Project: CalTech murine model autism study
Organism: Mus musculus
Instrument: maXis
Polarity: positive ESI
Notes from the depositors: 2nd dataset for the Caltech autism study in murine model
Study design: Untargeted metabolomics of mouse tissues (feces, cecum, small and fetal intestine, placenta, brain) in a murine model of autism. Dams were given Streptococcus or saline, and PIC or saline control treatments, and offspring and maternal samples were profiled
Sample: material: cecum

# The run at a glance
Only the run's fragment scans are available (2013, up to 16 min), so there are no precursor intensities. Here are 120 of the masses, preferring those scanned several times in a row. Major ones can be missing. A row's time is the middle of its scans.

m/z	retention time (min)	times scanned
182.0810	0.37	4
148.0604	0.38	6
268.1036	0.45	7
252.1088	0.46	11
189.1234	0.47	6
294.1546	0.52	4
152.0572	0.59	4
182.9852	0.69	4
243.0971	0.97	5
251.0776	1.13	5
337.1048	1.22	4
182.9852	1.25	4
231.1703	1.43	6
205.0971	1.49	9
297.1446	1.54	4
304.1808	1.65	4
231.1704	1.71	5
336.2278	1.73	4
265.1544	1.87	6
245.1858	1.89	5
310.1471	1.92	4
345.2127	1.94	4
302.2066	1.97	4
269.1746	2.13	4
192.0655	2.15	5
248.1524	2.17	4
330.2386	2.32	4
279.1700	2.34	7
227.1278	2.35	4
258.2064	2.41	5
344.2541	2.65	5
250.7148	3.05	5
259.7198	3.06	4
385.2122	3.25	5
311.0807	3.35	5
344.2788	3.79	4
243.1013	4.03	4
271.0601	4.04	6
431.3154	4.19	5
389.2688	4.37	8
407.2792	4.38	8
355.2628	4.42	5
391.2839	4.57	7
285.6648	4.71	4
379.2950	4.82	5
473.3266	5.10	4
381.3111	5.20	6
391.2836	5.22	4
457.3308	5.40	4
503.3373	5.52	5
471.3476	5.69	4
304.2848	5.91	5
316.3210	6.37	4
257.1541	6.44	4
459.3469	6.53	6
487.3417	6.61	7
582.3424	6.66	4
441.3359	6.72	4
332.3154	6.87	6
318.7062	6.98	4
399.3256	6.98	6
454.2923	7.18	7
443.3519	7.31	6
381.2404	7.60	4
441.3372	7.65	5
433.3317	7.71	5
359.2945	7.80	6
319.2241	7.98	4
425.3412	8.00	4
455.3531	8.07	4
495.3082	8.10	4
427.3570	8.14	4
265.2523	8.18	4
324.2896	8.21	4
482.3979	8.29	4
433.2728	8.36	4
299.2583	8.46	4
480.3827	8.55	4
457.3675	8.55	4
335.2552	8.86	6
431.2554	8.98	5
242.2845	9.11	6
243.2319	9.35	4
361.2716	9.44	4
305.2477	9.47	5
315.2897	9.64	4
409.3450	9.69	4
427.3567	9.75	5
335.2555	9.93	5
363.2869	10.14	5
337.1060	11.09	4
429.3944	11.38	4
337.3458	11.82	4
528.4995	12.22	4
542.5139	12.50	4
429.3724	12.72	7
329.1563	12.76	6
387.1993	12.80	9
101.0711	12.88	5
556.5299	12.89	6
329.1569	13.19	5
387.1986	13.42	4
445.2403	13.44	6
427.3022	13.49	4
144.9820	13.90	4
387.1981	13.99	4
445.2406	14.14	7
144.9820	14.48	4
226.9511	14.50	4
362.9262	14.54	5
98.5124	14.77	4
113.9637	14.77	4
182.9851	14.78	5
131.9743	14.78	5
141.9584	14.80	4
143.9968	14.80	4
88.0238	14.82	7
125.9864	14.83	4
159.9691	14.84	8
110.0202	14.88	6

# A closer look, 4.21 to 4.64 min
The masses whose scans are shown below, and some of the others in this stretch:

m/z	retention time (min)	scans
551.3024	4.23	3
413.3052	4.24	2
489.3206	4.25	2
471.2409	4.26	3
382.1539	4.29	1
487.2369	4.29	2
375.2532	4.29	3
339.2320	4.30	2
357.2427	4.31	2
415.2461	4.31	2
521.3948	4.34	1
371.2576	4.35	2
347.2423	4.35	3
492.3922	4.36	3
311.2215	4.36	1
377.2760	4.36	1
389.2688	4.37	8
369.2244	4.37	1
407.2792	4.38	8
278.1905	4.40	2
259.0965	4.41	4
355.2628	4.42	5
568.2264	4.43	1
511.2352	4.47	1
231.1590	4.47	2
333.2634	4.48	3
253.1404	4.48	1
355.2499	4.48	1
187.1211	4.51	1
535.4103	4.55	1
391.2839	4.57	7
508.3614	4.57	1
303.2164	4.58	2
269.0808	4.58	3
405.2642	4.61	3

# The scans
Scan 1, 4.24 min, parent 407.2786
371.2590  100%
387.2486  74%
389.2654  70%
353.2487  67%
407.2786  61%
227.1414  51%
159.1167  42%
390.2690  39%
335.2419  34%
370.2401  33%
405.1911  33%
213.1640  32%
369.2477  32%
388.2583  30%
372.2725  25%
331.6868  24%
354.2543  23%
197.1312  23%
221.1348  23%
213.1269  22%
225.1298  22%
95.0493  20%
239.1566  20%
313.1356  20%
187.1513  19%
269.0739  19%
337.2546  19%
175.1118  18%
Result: Composition C24H39O5+; not identified further.

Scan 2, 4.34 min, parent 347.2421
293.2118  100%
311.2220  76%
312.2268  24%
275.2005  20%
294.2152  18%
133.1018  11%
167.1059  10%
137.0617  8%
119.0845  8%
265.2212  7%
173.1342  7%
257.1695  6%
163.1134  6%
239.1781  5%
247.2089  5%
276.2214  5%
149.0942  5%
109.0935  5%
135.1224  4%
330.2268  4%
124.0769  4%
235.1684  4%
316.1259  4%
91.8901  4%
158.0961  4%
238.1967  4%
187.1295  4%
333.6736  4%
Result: Likely formula C18H34O6 ([M+H]+, ion C18H35O6+). Confidence 0.93.
Assigned peaks: 119.0845 C9H11+; 133.1018 C10H13+; 167.1059 C10H15O2+; 235.1684 C15H23O2+; 275.2005 C18H27O2+; 293.2118 C18H29O3+; 311.2220 C18H31O4+
Candidates for C18H34O6 [M+H]+, with the chance of each: Phloionic acid, O=C(O)CCCCCCCC(O)C(O)CCCCCCCC(=O)O, p=0.46; 13-(2,3-dihydroxycyclopentyl)-6,7-dihydroxytridecanoic acid, O=C(O)CCCCC(O)C(O)CCCCCCC1CCC(O)C1O, p=0.03; none of these, p=0.51

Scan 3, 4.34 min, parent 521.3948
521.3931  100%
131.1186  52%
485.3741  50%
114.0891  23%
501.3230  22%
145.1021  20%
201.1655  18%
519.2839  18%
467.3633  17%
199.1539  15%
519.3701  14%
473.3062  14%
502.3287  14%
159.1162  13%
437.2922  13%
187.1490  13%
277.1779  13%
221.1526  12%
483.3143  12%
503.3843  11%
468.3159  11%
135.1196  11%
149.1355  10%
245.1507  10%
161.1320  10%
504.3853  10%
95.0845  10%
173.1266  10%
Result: Best ion formula, uncertain: C30H53N2O5+.

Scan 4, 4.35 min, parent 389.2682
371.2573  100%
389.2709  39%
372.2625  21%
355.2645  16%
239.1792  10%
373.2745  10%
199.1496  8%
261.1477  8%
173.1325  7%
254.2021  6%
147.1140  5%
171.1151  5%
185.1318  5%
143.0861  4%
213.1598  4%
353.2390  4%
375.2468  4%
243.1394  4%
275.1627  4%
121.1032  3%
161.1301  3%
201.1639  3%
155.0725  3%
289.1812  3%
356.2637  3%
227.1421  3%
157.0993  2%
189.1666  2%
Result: Composition C24H37O4+; not identified further. Confidence 0.98.
Assigned peaks: 143.0861 C11H11+; 171.1151 C13H15+; 173.1325 C13H17+; 185.1318 C14H17+; 239.1792 C18H23+; 261.1477 C16H21O3+; 371.2573 C24H35O3+; 389.2709 C24H37O4+ precursor

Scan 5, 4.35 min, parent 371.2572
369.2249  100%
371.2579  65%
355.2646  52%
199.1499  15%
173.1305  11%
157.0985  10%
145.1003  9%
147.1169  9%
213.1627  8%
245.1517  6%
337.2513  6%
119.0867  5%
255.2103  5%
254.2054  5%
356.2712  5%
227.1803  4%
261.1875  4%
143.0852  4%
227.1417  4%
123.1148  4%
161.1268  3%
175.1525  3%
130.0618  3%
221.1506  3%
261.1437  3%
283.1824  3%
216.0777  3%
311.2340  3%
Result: Composition C24H35O3+; not identified further. A better scan would help confirm this.

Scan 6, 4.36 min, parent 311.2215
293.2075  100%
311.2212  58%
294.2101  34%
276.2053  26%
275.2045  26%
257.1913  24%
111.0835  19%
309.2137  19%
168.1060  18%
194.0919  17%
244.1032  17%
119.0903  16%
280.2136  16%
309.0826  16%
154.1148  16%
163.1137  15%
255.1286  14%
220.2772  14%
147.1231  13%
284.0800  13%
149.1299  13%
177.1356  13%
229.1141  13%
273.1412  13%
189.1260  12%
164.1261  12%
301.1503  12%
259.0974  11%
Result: Best ion formula, uncertain: C18H31O4+. Some main peaks are unassigned, so the spectrum may be mixed.

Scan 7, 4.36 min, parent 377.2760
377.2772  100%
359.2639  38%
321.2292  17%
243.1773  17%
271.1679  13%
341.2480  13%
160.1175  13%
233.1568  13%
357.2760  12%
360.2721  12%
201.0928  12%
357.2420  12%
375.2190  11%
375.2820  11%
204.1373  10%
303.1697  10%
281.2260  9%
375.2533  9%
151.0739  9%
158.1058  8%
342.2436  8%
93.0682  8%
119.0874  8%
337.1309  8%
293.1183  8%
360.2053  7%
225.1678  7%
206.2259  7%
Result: Best ion formula, uncertain: C22H37N2O3+. A better scan would help confirm this.

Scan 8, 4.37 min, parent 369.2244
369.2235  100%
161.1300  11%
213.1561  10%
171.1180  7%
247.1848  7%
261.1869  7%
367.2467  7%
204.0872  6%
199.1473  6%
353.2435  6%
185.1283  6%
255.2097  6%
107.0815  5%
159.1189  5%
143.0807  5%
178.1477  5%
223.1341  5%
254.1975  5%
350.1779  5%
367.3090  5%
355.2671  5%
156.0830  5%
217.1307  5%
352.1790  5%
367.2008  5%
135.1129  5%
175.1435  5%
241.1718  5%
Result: Elutes with scan 2, and together they fit one molecule, C18H34O6, as [M+H]+ there and [M+Na]+ here. The ion is then C18H34NaO6+.

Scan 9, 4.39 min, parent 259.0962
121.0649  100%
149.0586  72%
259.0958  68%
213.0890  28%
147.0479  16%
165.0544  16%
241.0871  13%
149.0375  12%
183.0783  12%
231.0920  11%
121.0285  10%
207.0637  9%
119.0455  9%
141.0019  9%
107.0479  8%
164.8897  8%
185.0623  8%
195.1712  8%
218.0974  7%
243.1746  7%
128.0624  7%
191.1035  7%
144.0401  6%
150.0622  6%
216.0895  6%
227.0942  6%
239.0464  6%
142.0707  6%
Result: Likely formula C15H14O4 ([M+H]+, ion C15H15O4+). Confidence 0.90.
Assigned peaks: 107.0479 C7H7O+; 121.0285 C7H5O2+; 121.0649 C8H9O+; 149.0586 C9H9O2+; 165.0544 C9H9O3+; 207.0637 C11H11O4+; 213.0890 C14H13O2+; 241.0871 C15H13O3+; 259.0958 C15H15O4+ precursor

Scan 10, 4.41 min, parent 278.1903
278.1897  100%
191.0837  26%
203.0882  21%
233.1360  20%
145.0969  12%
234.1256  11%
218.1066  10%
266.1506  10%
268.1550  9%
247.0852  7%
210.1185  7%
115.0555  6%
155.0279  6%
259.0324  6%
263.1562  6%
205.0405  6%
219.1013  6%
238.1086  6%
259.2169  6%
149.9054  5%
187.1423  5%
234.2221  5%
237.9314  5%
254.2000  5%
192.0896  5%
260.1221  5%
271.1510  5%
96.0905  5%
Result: Best ion formula, uncertain: C20H24N+.

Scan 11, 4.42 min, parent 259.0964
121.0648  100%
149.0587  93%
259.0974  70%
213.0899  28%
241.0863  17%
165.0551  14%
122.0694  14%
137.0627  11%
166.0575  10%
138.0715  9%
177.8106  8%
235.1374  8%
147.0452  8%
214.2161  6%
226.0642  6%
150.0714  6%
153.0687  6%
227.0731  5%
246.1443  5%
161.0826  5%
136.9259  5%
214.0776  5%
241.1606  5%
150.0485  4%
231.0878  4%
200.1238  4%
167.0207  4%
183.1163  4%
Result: Likely formula C15H14O4 ([M+H]+, ion C15H15O4+). A better scan would help confirm this. Confidence 0.81.
Assigned peaks: 121.0648 C8H9O+; 149.0587 C9H9O2+; 153.0687 C12H9+; 165.0551 C9H9O3+; 213.0899 C14H13O2+; 241.0863 C15H13O3+; 259.0974 C15H15O4+ precursor
Candidates for C15H14O4 [M+H]+, with the chance of each: O-Desmethylangolensin, CC(C(=O)c1ccc(O)cc1O)c1ccc(O)cc1, p=0.19; none of these, p=0.81

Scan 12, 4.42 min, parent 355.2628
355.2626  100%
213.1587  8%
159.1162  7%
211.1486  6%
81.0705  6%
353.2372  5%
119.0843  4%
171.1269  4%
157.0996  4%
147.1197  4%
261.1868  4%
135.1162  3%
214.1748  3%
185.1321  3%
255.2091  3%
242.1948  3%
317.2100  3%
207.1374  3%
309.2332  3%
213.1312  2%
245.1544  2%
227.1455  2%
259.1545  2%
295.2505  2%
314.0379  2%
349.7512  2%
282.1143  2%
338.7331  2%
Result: Best ion formula, uncertain: C24H35O2+.

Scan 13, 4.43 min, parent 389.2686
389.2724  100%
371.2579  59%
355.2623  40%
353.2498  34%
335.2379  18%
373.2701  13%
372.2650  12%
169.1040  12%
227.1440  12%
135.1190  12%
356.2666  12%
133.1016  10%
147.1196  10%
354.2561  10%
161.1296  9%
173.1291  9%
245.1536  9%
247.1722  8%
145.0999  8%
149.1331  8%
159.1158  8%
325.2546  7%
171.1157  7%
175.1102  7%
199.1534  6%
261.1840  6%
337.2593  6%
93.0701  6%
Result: Neutral losses: H2O to 371.2579, 3 H2O to 335.2379. Low-mass fragments fit 149.1331 C11H17+, 133.1016 C10H13+, 93.0701 C7H9+.

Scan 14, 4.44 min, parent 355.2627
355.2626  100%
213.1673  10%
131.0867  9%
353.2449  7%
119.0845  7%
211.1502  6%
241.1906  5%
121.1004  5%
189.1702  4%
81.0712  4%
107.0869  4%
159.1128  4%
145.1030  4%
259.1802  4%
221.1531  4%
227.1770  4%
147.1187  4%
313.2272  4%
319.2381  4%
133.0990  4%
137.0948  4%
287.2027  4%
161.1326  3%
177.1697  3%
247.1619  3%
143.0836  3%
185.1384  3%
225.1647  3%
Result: Best ion formula, uncertain: C24H35O2+.

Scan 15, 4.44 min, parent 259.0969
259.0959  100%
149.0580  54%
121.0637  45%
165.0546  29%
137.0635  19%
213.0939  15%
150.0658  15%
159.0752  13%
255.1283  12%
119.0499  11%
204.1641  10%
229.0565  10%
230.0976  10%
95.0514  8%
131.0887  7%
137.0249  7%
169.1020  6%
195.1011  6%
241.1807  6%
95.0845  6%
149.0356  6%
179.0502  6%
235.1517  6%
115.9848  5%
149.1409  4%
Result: Likely formula C15H14O4 ([M+H]+, ion C15H15O4+).

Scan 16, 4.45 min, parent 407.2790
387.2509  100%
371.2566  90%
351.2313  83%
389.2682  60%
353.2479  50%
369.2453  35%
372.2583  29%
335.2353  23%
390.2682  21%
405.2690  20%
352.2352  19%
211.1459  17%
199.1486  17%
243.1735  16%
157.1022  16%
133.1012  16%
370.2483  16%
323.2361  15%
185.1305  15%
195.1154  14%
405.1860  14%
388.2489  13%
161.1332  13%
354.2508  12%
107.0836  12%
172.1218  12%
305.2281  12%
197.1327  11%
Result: Composition C24H39O5+; not identified further.

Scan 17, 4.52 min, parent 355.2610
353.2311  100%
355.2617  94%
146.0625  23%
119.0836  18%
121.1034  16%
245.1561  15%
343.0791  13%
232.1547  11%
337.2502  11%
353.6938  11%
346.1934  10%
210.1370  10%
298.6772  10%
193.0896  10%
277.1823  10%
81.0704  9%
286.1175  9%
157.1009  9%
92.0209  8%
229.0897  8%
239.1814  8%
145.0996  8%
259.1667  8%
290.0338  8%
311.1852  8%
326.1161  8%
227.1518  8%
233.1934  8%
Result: Best ion formula, uncertain: C22H36NaO2+. A better scan would help confirm this. Some main peaks are unassigned, so the spectrum may be mixed.

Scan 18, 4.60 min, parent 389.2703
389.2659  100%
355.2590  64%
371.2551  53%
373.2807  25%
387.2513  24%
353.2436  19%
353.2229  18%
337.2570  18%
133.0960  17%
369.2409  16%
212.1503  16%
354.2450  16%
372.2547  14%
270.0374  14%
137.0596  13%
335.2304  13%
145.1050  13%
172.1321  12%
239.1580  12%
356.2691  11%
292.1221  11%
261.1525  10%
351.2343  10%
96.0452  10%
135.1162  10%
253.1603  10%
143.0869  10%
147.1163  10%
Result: Best ion formula, uncertain: C24H37O4+.

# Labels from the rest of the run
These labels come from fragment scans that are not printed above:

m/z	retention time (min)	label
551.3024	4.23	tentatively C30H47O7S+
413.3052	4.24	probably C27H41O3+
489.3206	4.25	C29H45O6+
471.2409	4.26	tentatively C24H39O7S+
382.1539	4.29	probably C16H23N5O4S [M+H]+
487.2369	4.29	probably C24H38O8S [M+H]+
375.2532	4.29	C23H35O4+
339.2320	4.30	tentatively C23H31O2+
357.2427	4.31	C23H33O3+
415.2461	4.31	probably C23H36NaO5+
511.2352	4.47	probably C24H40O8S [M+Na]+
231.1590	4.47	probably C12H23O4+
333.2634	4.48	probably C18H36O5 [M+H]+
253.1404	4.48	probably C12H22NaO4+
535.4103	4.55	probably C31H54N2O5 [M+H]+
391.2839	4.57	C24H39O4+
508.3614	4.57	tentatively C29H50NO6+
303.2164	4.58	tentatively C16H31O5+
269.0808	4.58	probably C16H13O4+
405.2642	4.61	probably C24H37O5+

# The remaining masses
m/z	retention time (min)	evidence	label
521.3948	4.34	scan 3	tentatively C30H53N2O5+
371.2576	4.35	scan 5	probably C24H35O3+
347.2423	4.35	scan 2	probably C18H34O6 [M+H]+
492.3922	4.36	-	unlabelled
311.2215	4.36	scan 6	tentatively C18H31O4+ (the spectrum may be mixed)
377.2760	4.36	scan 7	tentatively C22H37N2O3+
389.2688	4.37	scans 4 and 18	C24H37O4+
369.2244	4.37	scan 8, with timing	probably [M+Na]+ of the molecule that gives 347.2423 (C18H34O6)
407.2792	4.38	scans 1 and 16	probably C24H39O5+
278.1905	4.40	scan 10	tentatively C20H24N+
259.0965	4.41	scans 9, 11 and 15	probably C15H14O4 [M+H]+
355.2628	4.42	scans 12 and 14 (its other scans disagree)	tentatively C24H35O2+
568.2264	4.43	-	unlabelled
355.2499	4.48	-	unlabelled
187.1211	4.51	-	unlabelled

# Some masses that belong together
- At 4.35 min, 2 masses probably come from one molecule, C18H34O6: 347.2423 [M+H]+ and 369.2244 [M+Na]+.